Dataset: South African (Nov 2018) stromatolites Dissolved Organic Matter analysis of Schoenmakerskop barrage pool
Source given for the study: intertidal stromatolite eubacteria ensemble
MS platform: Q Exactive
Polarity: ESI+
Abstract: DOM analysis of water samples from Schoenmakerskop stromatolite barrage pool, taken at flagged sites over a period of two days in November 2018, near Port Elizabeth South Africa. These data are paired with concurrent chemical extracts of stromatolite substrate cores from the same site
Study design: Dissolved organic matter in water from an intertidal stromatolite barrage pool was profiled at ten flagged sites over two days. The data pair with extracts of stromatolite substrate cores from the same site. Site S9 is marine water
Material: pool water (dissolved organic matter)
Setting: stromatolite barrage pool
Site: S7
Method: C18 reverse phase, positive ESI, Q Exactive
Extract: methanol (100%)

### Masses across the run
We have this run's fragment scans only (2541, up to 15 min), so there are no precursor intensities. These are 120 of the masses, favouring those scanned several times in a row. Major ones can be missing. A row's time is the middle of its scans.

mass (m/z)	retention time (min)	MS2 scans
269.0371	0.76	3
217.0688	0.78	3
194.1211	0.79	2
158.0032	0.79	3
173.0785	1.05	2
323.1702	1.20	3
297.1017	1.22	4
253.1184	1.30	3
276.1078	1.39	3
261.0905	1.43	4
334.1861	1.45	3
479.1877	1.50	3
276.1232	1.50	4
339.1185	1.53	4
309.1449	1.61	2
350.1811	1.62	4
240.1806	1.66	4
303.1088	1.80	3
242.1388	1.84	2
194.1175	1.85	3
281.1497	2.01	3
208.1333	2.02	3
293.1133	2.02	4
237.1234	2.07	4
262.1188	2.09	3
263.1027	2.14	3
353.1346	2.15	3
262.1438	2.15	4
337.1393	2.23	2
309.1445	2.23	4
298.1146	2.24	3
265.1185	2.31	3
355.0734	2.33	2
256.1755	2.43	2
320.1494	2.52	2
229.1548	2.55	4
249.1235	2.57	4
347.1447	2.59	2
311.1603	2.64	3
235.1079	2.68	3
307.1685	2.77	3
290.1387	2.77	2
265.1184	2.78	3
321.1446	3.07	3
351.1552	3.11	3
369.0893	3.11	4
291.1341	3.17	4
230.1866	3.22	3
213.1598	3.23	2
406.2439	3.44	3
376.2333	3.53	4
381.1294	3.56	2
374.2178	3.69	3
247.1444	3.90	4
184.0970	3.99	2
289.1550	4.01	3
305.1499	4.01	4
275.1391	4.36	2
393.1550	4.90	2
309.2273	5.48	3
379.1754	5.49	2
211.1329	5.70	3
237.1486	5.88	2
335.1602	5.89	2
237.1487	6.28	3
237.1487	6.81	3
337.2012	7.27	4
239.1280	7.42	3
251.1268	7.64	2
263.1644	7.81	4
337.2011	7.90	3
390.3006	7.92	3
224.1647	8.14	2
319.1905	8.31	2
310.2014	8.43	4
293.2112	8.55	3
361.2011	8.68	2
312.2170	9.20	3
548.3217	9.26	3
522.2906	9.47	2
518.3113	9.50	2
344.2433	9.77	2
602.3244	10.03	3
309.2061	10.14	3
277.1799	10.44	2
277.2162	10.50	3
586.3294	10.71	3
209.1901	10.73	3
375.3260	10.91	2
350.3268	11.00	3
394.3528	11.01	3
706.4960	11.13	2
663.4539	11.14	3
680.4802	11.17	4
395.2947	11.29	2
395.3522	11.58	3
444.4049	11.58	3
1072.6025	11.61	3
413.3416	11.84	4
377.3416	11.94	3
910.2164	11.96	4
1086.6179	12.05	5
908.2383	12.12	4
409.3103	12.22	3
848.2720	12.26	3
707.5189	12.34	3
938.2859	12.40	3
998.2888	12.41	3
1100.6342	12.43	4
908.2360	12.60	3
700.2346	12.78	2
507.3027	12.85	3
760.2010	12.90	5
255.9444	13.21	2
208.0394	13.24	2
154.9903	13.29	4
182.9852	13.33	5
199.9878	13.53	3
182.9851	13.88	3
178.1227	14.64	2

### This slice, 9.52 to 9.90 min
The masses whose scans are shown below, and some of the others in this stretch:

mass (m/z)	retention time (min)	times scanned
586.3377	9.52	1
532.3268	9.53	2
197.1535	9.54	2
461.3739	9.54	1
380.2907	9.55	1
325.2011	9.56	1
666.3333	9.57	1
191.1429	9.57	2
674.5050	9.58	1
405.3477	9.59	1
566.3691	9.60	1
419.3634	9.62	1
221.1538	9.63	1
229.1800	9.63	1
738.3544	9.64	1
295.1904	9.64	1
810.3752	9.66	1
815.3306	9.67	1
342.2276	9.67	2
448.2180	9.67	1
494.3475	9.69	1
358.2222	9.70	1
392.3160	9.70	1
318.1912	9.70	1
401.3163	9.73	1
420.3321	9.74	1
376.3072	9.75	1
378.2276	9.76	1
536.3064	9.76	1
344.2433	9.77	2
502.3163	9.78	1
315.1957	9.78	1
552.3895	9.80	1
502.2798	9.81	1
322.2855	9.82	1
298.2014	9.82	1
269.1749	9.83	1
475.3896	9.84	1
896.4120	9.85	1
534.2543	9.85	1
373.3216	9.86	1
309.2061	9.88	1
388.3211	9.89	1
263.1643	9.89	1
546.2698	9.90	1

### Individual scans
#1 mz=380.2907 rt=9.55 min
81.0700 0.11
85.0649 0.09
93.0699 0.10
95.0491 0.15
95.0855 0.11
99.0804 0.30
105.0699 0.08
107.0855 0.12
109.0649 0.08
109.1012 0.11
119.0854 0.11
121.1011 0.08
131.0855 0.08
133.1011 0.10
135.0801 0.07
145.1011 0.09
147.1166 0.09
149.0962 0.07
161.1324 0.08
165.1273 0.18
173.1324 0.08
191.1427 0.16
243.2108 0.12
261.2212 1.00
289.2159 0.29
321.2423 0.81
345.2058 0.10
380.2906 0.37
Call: Fragments with one fitting formula: 173.1324 C13H17+, 165.1273 C11H17O+, 161.1324 C12H17+, 149.0962 C10H13O+, 147.1166 C11H15+, 131.0855 C10H11+, 119.0854 C9H11+, 109.1012 C8H13+, 109.0649 C7H9O+, 107.0855 C8H11+, 105.0699 C8H9+, 99.0804 C6H11O+, 95.0855 C7H11+, 95.0491 C6H7O+, 93.0699 C7H9+, 85.0649 C5H9O+, 81.0700 C6H9+.

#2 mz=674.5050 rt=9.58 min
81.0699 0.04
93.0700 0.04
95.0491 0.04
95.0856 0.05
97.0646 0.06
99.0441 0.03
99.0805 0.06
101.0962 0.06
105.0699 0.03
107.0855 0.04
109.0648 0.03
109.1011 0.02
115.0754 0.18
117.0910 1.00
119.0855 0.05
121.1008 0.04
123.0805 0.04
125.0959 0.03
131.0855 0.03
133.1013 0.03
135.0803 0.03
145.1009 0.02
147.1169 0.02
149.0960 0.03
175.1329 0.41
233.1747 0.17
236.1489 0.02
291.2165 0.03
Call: [M+NH4]+ of C33H68O12; best candidate, uncertain: PPG (11), CC(O)COC(C)COC(C)COC(C)COC(C)COC(C)COC(C)COC(C)COC(C)COC(C)COC(C)CO. Estimated probability 0.68. Class: Organooxygen compounds.
Chance of each structure for C33H68O12 [M+NH4]+: PPG (11), CC(O)COC(C)COC(C)COC(C)COC(C)COC(C)COC(C)COC(C)COC(C)COC(C)COC(C)CO, p=0.68; not listed, p=0.32
Fragment ions: m/z 233.1747 C12H25O4+; m/z 175.1329 C9H19O3+; m/z 119.0855 C9H11+; m/z 117.0910 C6H13O2+; m/z 115.0754 C6H11O2+; m/z 101.0962 C6H13O+; m/z 99.0805 C6H11O+; m/z 97.0646 C6H9O+; m/z 95.0856 C7H11+; m/z 81.0699 C6H9+

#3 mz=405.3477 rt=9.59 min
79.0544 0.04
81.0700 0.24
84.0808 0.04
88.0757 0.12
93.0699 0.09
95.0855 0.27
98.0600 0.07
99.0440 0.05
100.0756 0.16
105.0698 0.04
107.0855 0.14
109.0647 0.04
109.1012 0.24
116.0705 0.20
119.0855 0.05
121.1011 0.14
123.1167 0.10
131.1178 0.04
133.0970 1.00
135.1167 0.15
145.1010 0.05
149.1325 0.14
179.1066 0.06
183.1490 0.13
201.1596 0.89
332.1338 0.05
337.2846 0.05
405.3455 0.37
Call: Formula candidates: C25H45N2O2+, score 0.79. Under C25H45N2O2+: fragments: 337.2846 C20H37N2O2+, 201.1596 C10H21N2O2+, 183.1490 C10H19N2O+, 179.1066 C11H15O2+, 149.1325 C11H17+, 135.1167 C10H15+, 131.1178 C6H15N2O+, 123.1167 C9H15+, 119.0855 C9H11+, 116.0705 C5H10NO2+, 109.1012 C8H13+, 109.0647 C7H9O+, 107.0855 C8H11+, 105.0698 C8H9+, 100.0756 C5H10NO+, 99.0440 C5H7O2+, 98.0600 C5H8NO+, 95.0855 C7H11+, 93.0699 C7H9+, 88.0757 C4H10NO+, 84.0808 C5H10N+, 81.0700 C6H9+, 79.0544 C6H7+.

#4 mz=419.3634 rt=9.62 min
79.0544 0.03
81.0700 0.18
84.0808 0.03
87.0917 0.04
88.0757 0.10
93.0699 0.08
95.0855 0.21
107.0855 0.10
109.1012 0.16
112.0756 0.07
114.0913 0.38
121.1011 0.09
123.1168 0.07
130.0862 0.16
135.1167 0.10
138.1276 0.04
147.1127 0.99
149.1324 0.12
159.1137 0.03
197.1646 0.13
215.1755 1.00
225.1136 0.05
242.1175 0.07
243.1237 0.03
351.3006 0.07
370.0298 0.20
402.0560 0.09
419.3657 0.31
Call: Ion C26H47N2O2+, likely [M+H]+ of C26H46N2O2; structure open. Estimated probability 0.84.
Fragment ions: m/z 419.3657 precursor; m/z 351.3006 C21H39N2O2+ (C5H8 lost); m/z 215.1755 C11H23N2O2+; m/z 197.1646 C11H21N2O+; m/z 149.1324 C11H17+; m/z 147.1127 C6H15N2O2+; m/z 138.1276 C9H16N+; m/z 135.1167 C10H15+; m/z 130.0862 C6H12NO2+; m/z 123.1168 C9H15+; m/z 114.0913 C6H12NO+; m/z 112.0756 C6H10NO+; m/z 109.1012 C8H13+; m/z 107.0855 C8H11+; m/z 95.0855 C7H11+; m/z 93.0699 C7H9+; m/z 88.0757 C4H10NO+; m/z 81.0700 C6H9+

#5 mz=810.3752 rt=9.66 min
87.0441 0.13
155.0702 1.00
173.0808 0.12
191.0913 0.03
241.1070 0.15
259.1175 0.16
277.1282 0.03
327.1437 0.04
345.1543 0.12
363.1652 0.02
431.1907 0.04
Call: [M+NH4]+ of C36H56O19, probably CC(O)CC(=O)OC(C)CC(=O)OC(C)CC(=O)OC(C)CC(=O)OC(C)CC(=O)OC(C)CC(=O)OC(C)CC(=O)OC(C)CC(=O)OC(C)CC(=O)O. Estimated probability 0.75. Class: Carboxylic acids and derivatives.
Chance of each structure for C36H56O19 [M+NH4]+: CC(O)CC(=O)OC(C)CC(=O)OC(C)CC(=O)OC(C)CC(=O)OC(C)CC(=O)OC(C)CC(=O)OC(C)CC(=O)OC(C)CC(=O)OC(C)CC(=O)O, p=0.75; not listed, p=0.25
Fragment ions: m/z 345.1543 C16H25O8+; m/z 259.1175 C12H19O6+; m/z 241.1070 C12H17O5+; m/z 173.0808 C8H13O4+; m/z 155.0702 C8H11O3+; m/z 87.0441 C4H7O2+

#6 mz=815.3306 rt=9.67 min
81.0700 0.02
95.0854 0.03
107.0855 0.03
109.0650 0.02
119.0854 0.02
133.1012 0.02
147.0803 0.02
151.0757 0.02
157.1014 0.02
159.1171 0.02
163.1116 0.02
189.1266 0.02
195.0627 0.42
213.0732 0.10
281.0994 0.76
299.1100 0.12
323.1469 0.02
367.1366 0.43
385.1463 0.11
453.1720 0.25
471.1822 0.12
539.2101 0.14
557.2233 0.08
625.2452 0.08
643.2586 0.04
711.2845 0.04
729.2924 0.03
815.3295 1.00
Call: Elutes with scan 5, and together they fit one molecule, C36H56O19, as [M+NH4]+ there and [M+Na]+ here. [M+Na]+ of C36H56O19, probably CC(O)CC(=O)OC(C)CC(=O)OC(C)CC(=O)OC(C)CC(=O)OC(C)CC(=O)OC(C)CC(=O)OC(C)CC(=O)OC(C)CC(=O)OC(C)CC(=O)O. Estimated probability 0.78. Class: Carboxylic acids and derivatives.
Chance of each structure for C36H56O19 [M+Na]+: CC(O)CC(=O)OC(C)CC(=O)OC(C)CC(=O)OC(C)CC(=O)OC(C)CC(=O)OC(C)CC(=O)OC(C)CC(=O)OC(C)CC(=O)OC(C)CC(=O)O, p=0.78; not listed, p=0.22
Fragment ions: m/z 815.3295 precursor; m/z 729.2924 C32H50NaO17+ (C4H6O2 lost); m/z 625.2452 C28H42NaO14+ (C8H14O5 lost); m/z 557.2233 C26H37O13+; m/z 539.2101 C24H36NaO12+; m/z 471.1822 C20H32NaO11+; m/z 453.1720 C20H30NaO10+; m/z 385.1463 C16H26NaO9+; m/z 367.1366 C16H24NaO8+; m/z 299.1100 C12H20NaO7+; m/z 281.0994 C12H18NaO6+; m/z 213.0732 C8H14NaO5+; m/z 195.0627 C8H12NaO4+

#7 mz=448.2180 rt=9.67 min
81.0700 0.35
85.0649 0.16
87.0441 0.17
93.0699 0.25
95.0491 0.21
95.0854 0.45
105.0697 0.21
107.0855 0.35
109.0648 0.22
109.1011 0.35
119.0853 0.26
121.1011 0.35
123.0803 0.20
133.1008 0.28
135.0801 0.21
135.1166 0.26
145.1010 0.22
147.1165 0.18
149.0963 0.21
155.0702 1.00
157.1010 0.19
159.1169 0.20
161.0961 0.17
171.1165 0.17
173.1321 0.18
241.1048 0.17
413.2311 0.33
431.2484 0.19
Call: Ion C20H34NO10+, likely [M+NH4]+ of C20H30O10; structure open. A better scan would help confirm this. Estimated probability 0.90.
Chance of each structure for C20H30O10 [M+NH4]+: CC1CC(=O)OC(C)CC(=O)OC(C)CC(=O)OC(C)CC(=O)OC(C)CC(=O)O1, p=0.38; not listed, p=0.62
Fragment ions: m/z 173.1321 C13H17+; m/z 171.1165 C13H15+; m/z 161.0961 C11H13O+; m/z 159.1169 C12H15+; m/z 157.1010 C12H13+; m/z 155.0702 C8H11O3+; m/z 149.0963 C10H13O+; m/z 147.1165 C11H15+; m/z 135.1166 C10H15+; m/z 119.0853 C9H11+; m/z 109.1011 C8H13+; m/z 109.0648 C7H9O+; m/z 107.0855 C8H11+; m/z 105.0697 C8H9+; m/z 95.0854 C7H11+; m/z 95.0491 C6H7O+; m/z 93.0699 C7H9+; m/z 87.0441 C4H7O2+; m/z 85.0649 C5H9O+; m/z 81.0700 C6H9+

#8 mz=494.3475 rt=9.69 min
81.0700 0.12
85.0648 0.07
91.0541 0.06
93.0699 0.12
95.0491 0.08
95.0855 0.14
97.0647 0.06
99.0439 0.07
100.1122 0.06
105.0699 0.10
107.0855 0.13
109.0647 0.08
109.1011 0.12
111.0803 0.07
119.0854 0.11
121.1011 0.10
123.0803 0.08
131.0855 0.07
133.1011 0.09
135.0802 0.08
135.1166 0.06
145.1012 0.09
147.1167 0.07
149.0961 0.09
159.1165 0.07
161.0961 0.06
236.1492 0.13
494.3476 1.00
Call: Lipid: LDGTS 18:4 (C28H47NO6, [M+H]+). The chain is known only by its carbons and double bonds.
Fragment ions: m/z 494.3476 precursor; m/z 236.1492 C10H22NO5+; m/z 161.0961 C11H13O+; m/z 159.1165 C12H15+; m/z 149.0961 C10H13O+; m/z 147.1167 C11H15+; m/z 135.1166 C10H15+; m/z 131.0855 C10H11+; m/z 119.0854 C9H11+; m/z 111.0803 C7H11O+; m/z 109.1011 C8H13+; m/z 109.0647 C7H9O+; m/z 107.0855 C8H11+; m/z 105.0699 C8H9+; m/z 100.1122 C6H14N+; m/z 99.0439 C5H7O2+; m/z 97.0647 C6H9O+; m/z 95.0855 C7H11+; m/z 95.0491 C6H7O+; m/z 93.0699 C7H9+; m/z 91.0541 C7H7+; m/z 85.0648 C5H9O+; m/z 81.0700 C6H9+

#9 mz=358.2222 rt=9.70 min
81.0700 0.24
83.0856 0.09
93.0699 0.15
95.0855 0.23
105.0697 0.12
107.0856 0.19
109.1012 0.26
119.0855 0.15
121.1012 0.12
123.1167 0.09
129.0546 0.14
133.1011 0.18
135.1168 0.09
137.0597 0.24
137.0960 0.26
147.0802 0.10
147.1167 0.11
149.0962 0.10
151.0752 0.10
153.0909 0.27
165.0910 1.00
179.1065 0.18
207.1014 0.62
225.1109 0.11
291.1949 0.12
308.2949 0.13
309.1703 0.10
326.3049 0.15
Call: Ion C18H32NO6+, likely [M+NH4]+ of C18H28O6; structure open. Estimated probability 0.94.
Fragment ions: m/z 309.1703 C17H25O5+; m/z 179.1065 C11H15O2+ (C7H17NO4 lost); m/z 165.0910 C10H13O2+ (C8H19NO4 lost); m/z 153.0909 C9H13O2+; m/z 151.0752 C9H11O2+; m/z 149.0962 C10H13O+; m/z 147.1167 C11H15+; m/z 147.0802 C10H11O+; m/z 137.0960 C9H13O+; m/z 137.0597 C8H9O2+; m/z 135.1168 C10H15+; m/z 129.0546 C6H9O3+; m/z 123.1167 C9H15+; m/z 119.0855 C9H11+; m/z 109.1012 C8H13+; m/z 107.0856 C8H11+; m/z 105.0697 C8H9+; m/z 95.0855 C7H11+; m/z 93.0699 C7H9+; m/z 83.0856 C6H11+; m/z 81.0700 C6H9+

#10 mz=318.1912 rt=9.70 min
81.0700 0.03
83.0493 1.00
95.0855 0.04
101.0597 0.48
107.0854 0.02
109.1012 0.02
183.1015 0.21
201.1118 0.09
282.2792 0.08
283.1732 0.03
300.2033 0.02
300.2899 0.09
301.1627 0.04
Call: Ion C15H28NO6+, likely [M+NH4]+ of C15H24O6; structure open. Estimated probability 0.72.
Fragment ions: m/z 201.1118 C10H17O4+ (C5H11NO2 lost); m/z 183.1015 C10H15O3+ (C5H13NO3 lost); m/z 101.0597 C5H9O2+; m/z 83.0493 C5H7O+

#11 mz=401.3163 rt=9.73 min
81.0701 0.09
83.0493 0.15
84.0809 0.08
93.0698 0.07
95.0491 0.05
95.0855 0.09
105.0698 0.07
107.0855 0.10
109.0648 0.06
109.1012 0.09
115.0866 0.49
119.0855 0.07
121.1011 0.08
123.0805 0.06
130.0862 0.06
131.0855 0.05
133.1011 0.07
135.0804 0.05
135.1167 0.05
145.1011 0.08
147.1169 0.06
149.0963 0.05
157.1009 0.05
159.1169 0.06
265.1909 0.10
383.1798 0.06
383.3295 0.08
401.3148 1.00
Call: Formula candidates: C25H41N2O2+, score 0.58. The first would be C25H40N2O2 as [M+H]+. Under C25H41N2O2+: fragment formulas: 265.1909 C15H25N2O2+, 159.1169 C12H15+, 157.1009 C12H13+, 149.0963 C10H13O+, 147.1169 C11H15+, 135.1167 C10H15+, 131.0855 C10H11+, 130.0862 C6H12NO2+, 119.0855 C9H11+, 115.0866 C5H11N2O+, 109.1012 C8H13+, 109.0648 C7H9O+, 107.0855 C8H11+, 105.0698 C8H9+, 95.0855 C7H11+, 95.0491 C6H7O+, 93.0698 C7H9+, 84.0809 C5H10N+, 83.0493 C5H7O+, 81.0701 C6H9+.

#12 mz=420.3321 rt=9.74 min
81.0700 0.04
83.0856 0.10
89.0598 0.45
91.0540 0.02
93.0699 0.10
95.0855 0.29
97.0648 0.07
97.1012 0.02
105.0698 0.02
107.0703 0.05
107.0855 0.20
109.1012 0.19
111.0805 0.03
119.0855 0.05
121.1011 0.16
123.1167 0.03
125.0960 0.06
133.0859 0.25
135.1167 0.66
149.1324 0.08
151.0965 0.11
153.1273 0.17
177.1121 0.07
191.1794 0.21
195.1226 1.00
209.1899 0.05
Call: Ion C22H46NO6+, likely [M+NH4]+ of C22H42O6; structure open. Estimated probability 0.91.
Fragment ions: m/z 209.1899 C14H25O+; m/z 195.1226 C8H19O5+; m/z 191.1794 C14H23+; m/z 153.1273 C10H17O+; m/z 151.0965 C6H15O4+; m/z 149.1324 C11H17+; m/z 135.1167 C10H15+; m/z 125.0960 C8H13O+; m/z 119.0855 C9H11+; m/z 109.1012 C8H13+; m/z 107.0855 C8H11+; m/z 107.0703 C4H11O3+; m/z 97.0648 C6H9O+; m/z 95.0855 C7H11+; m/z 93.0699 C7H9+; m/z 83.0856 C6H11+

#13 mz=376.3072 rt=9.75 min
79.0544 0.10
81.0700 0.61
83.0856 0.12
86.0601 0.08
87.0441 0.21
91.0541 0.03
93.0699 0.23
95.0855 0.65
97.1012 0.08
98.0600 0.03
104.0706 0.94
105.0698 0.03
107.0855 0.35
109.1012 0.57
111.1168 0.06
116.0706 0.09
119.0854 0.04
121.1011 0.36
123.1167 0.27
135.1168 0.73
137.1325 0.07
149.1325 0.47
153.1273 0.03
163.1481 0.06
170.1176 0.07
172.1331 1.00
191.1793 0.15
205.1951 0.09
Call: Best ion formula, uncertain: C20H42NO5+. Estimated probability 0.80.
Fragment ions: m/z 205.1951 C15H25+; m/z 191.1793 C14H23+; m/z 172.1331 C9H18NO2+; m/z 170.1176 C9H16NO2+; m/z 163.1481 C12H19+; m/z 149.1325 C11H17+; m/z 137.1325 C10H17+; m/z 135.1168 C10H15+; m/z 123.1167 C9H15+; m/z 111.1168 C8H15+; m/z 109.1012 C8H13+; m/z 107.0855 C8H11+; m/z 97.1012 C7H13+; m/z 95.0855 C7H11+; m/z 93.0699 C7H9+; m/z 87.0441 C4H7O2+; m/z 83.0856 C6H11+; m/z 81.0700 C6H9+; m/z 79.0544 C6H7+

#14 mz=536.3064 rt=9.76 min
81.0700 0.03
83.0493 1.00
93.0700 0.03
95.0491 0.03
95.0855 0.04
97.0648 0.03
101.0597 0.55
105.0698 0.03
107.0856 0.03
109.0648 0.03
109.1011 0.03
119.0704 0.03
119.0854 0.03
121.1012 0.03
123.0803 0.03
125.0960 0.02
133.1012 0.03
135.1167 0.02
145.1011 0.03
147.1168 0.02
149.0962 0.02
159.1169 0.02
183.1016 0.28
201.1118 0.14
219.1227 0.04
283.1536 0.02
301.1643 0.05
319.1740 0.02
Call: Ion C25H46NO11+, likely [M+NH4]+ of C25H42O11; structure open. Estimated probability 0.91.
Fragment ions: m/z 301.1643 C15H25O6+; m/z 219.1227 C10H19O5+; m/z 201.1118 C10H17O4+; m/z 183.1016 C10H15O3+; m/z 101.0597 C5H9O2+; m/z 83.0493 C5H7O+

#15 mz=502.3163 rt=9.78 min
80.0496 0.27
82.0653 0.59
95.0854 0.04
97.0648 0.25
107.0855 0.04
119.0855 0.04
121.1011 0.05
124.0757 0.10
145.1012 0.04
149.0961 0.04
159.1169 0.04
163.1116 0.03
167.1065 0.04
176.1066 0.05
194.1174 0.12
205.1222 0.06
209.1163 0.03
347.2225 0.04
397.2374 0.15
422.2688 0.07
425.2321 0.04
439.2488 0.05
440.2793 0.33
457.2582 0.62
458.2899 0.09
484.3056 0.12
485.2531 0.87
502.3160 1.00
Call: Composition C29H44NO6+; not identified further. A better scan would help confirm this. Estimated probability 0.96.
Fragment ions: m/z 502.3160 precursor; m/z 484.3056 C29H42NO5+ (H2O lost); m/z 458.2899 C27H40NO5+ (C2H4O lost); m/z 457.2582 C27H37O6+ (C2H7N lost); m/z 440.2793 C27H38NO4+ (C2H6O2 lost); m/z 439.2488 C27H35O5+; m/z 425.2321 C26H33O5+; m/z 422.2688 C27H36NO3+; m/z 397.2374 C25H33O4+ (C4H11NO2 lost); m/z 347.2225 C21H31O4+ (C8H13NO2 lost); m/z 205.1222 C13H17O2+; m/z 194.1174 C11H16NO2+; m/z 176.1066 C11H14NO+; m/z 167.1065 C10H15O2+; m/z 159.1169 C12H15+; m/z 149.0961 C10H13O+; m/z 124.0757 C7H10NO+; m/z 119.0855 C9H11+; m/z 107.0855 C8H11+; m/z 97.0648 C6H9O+; m/z 95.0854 C7H11+; m/z 82.0653 C5H8N+; m/z 80.0496 C5H6N+

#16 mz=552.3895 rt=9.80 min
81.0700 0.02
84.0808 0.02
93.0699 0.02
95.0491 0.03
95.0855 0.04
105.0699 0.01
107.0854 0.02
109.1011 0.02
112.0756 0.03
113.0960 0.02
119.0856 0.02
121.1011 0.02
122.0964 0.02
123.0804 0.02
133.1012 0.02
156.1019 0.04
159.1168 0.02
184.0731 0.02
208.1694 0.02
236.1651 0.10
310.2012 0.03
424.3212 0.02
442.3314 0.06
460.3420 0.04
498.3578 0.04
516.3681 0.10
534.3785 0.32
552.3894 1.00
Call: Composition C31H54NO7+; not identified further. Estimated probability 0.99.
Fragment ions: m/z 552.3894 precursor; m/z 534.3785 C31H52NO6+ (H2O lost); m/z 516.3681 C31H50NO5+ (2 H2O lost); m/z 498.3578 C31H48NO4+ (3 H2O lost); m/z 460.3420 C28H46NO4+ (C3H8O3 lost); m/z 442.3314 C28H44NO3+; m/z 424.3212 C28H42NO2+; m/z 310.2012 C17H28NO4+; m/z 236.1651 C14H22NO2+; m/z 208.1694 C13H22NO+; m/z 159.1168 C12H15+; m/z 156.1019 C8H14NO2+; m/z 122.0964 C8H12N+; m/z 119.0856 C9H11+; m/z 113.0960 C7H13O+; m/z 112.0756 C6H10NO+; m/z 109.1011 C8H13+; m/z 107.0854 C8H11+; m/z 105.0699 C8H9+; m/z 95.0855 C7H11+; m/z 95.0491 C6H7O+; m/z 93.0699 C7H9+; m/z 84.0808 C5H10N+; m/z 81.0700 C6H9+

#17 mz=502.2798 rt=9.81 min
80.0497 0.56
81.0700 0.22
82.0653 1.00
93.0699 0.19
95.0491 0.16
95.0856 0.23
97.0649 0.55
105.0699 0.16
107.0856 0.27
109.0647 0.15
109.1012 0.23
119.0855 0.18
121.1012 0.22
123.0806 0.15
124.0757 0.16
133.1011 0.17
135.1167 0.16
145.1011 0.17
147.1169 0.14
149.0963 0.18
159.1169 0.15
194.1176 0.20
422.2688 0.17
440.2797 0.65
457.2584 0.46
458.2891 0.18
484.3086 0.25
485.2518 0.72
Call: Best ion formula, uncertain: C28H40NO7+. Estimated probability 0.84.
Fragment ions: m/z 458.2891 C27H40NO5+ (CO2 lost); m/z 457.2584 C27H37O6+ (CH3NO lost); m/z 440.2797 C27H38NO4+ (CH2O3 lost); m/z 422.2688 C27H36NO3+ (CH4O4 lost); m/z 194.1176 C11H16NO2+; m/z 159.1169 C12H15+; m/z 149.0963 C10H13O+; m/z 147.1169 C11H15+; m/z 135.1167 C10H15+; m/z 119.0855 C9H11+; m/z 109.1012 C8H13+; m/z 109.0647 C7H9O+; m/z 107.0856 C8H11+; m/z 105.0699 C8H9+; m/z 97.0649 C6H9O+; m/z 95.0856 C7H11+; m/z 95.0491 C6H7O+; m/z 93.0699 C7H9+; m/z 81.0700 C6H9+

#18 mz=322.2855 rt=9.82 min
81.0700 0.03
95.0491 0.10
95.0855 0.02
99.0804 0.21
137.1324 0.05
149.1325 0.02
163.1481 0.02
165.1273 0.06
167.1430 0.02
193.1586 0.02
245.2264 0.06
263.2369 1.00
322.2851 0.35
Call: Composition C19H36N3O+; not identified further. Estimated probability 0.95.
Fragment ions: m/z 322.2851 precursor; m/z 263.2369 C18H31O+ (CH5N3 lost); m/z 245.2264 C18H29+ (CH7N3O lost); m/z 165.1273 C11H17O+ (C8H19N3 lost); m/z 137.1324 C10H17+ (C9H19N3O lost); m/z 99.0804 C6H11O+; m/z 95.0491 C6H7O+

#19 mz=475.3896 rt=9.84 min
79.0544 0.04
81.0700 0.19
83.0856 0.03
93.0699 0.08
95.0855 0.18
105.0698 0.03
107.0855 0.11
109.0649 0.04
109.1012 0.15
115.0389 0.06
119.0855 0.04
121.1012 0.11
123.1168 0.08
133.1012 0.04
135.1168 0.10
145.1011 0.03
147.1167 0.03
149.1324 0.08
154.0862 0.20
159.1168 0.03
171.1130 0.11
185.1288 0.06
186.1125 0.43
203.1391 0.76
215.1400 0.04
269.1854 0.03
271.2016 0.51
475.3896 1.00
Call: Best ion formula, uncertain: C29H51N2O3+. Estimated probability 0.56.
Fragment ions: m/z 475.3896 precursor; m/z 271.2016 C14H27N2O3+; m/z 269.1854 C14H25N2O3+; m/z 203.1391 C9H19N2O3+; m/z 186.1125 C9H16NO3+; m/z 185.1288 C9H17N2O2+; m/z 171.1130 C8H15N2O2+; m/z 154.0862 C8H12NO2+; m/z 149.1324 C11H17+; m/z 147.1167 C11H15+; m/z 135.1168 C10H15+; m/z 123.1168 C9H15+; m/z 119.0855 C9H11+; m/z 115.0389 C5H7O3+; m/z 109.1012 C8H13+; m/z 109.0649 C7H9O+; m/z 107.0855 C8H11+; m/z 105.0698 C8H9+; m/z 95.0855 C7H11+; m/z 93.0699 C7H9+; m/z 83.0856 C6H11+; m/z 81.0700 C6H9+; m/z 79.0544 C6H7+

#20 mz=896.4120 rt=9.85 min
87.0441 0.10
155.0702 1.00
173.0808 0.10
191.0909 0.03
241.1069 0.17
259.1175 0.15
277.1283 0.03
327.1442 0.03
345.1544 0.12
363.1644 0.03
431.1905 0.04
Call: [M+NH4]+ of C40H62O21, probably CC(O)CC(=O)OC(C)CC(=O)OC(C)CC(=O)OC(C)CC(=O)OC(C)CC(=O)OC(C)CC(=O)OC(C)CC(=O)OC(C)CC(=O)OC(C)CC(=O)OC(C)CC(=O)O. Estimated probability 0.72. Class: Carboxylic acids and derivatives.
Chance of each structure for C40H62O21 [M+NH4]+: CC(O)CC(=O)OC(C)CC(=O)OC(C)CC(=O)OC(C)CC(=O)OC(C)CC(=O)OC(C)CC(=O)OC(C)CC(=O)OC(C)CC(=O)OC(C)CC(=O)OC(C)CC(=O)O, p=0.72; not listed, p=0.28
Fragment ions: m/z 345.1544 C16H25O8+; m/z 259.1175 C12H19O6+; m/z 241.1069 C12H17O5+; m/z 173.0808 C8H13O4+; m/z 155.0702 C8H11O3+; m/z 87.0441 C4H7O2+

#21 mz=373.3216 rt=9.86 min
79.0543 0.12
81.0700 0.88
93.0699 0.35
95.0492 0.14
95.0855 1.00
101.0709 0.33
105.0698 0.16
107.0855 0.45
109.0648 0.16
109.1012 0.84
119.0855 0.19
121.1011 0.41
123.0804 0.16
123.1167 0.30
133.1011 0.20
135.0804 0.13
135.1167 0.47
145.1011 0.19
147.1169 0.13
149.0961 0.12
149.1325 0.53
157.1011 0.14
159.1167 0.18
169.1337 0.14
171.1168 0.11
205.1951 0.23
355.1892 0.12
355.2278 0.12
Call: Best ion formula, uncertain: C24H41N2O+. Estimated probability 0.77.
Fragment ions: m/z 205.1951 C15H25+ (C9H16N2O lost); m/z 171.1168 C13H15+; m/z 169.1337 C9H17N2O+; m/z 159.1167 C12H15+; m/z 157.1011 C12H13+; m/z 149.1325 C11H17+; m/z 149.0961 C10H13O+; m/z 147.1169 C11H15+; m/z 135.1167 C10H15+; m/z 123.1167 C9H15+; m/z 119.0855 C9H11+; m/z 109.1012 C8H13+; m/z 109.0648 C7H9O+; m/z 107.0855 C8H11+; m/z 105.0698 C8H9+; m/z 101.0709 C4H9N2O+; m/z 95.0855 C7H11+; m/z 95.0492 C6H7O+; m/z 93.0699 C7H9+; m/z 81.0700 C6H9+; m/z 79.0543 C6H7+

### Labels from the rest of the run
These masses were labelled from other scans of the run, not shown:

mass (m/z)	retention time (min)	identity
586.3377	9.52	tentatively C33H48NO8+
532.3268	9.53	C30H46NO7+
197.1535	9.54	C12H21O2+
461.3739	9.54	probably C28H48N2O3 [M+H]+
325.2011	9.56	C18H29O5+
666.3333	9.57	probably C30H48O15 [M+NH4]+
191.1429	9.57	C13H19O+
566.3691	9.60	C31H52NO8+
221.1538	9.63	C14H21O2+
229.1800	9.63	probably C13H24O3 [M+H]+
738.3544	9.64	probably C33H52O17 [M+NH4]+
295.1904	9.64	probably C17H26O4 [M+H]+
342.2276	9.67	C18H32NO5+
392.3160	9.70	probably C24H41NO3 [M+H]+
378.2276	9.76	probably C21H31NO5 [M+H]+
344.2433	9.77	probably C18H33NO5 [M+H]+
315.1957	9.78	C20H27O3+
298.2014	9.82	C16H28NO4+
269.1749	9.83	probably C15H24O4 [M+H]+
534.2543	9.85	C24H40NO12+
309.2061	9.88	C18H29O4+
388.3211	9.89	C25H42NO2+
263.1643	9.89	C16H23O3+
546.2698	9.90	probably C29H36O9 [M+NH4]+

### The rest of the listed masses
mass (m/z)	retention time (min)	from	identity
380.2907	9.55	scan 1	no label
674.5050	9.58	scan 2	tentatively PPG (11), C33H68O12 [M+NH4]+, usually a lab contaminant
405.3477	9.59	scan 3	no label
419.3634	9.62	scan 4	probably C26H46N2O2 [M+H]+
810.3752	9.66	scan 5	likely CC(O)CC(=O)OC(C)CC(=O)OC(C)CC(=O)OC(C)CC(=O)OC(C)CC(=O)OC(C)CC(=O)OC(C)CC(=O)OC(C)CC(=O)OC(C)CC(=O)O, C36H56O19 [M+NH4]+, usually a lab contaminant
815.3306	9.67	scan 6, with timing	probably [M+Na]+ of the molecule that gives 810.3752 (C36H56O19), usually a lab contaminant
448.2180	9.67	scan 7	probably C20H30O10 [M+NH4]+
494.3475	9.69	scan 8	LDGTS 18:4, C28H47NO6 [M+H]+
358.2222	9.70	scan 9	probably C18H28O6 [M+NH4]+
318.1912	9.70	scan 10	probably C15H24O6 [M+NH4]+
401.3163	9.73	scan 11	no label
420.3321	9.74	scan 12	probably C22H42O6 [M+NH4]+
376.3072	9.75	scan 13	tentatively C20H42NO5+
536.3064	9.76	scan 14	probably C25H42O11 [M+NH4]+
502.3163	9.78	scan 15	probably C29H44NO6+
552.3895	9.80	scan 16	C31H54NO7+
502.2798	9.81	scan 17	tentatively C28H40NO7+
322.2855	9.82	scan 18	C19H36N3O+
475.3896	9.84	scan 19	tentatively C29H51N2O3+
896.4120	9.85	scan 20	likely CC(O)CC(=O)OC(C)CC(=O)OC(C)CC(=O)OC(C)CC(=O)OC(C)CC(=O)OC(C)CC(=O)OC(C)CC(=O)OC(C)CC(=O)OC(C)CC(=O)OC(C)CC(=O)O, C40H62O21 [M+NH4]+
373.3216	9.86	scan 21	tentatively C24H41N2O+

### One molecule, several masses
- At 9.66 min, 2 masses probably come from one molecule, likely CC(O)CC(=O)OC(C)CC(=O)OC(C)CC(=O)OC(C)CC(=O)OC(C)CC(=O)OC(C)CC(=O)OC(C)CC(=O)OC(C)CC(=O)OC(C)CC(=O)O (C36H56O19), usually a lab contaminant: 810.3752 [M+NH4]+ and 815.3306 [M+Na]+.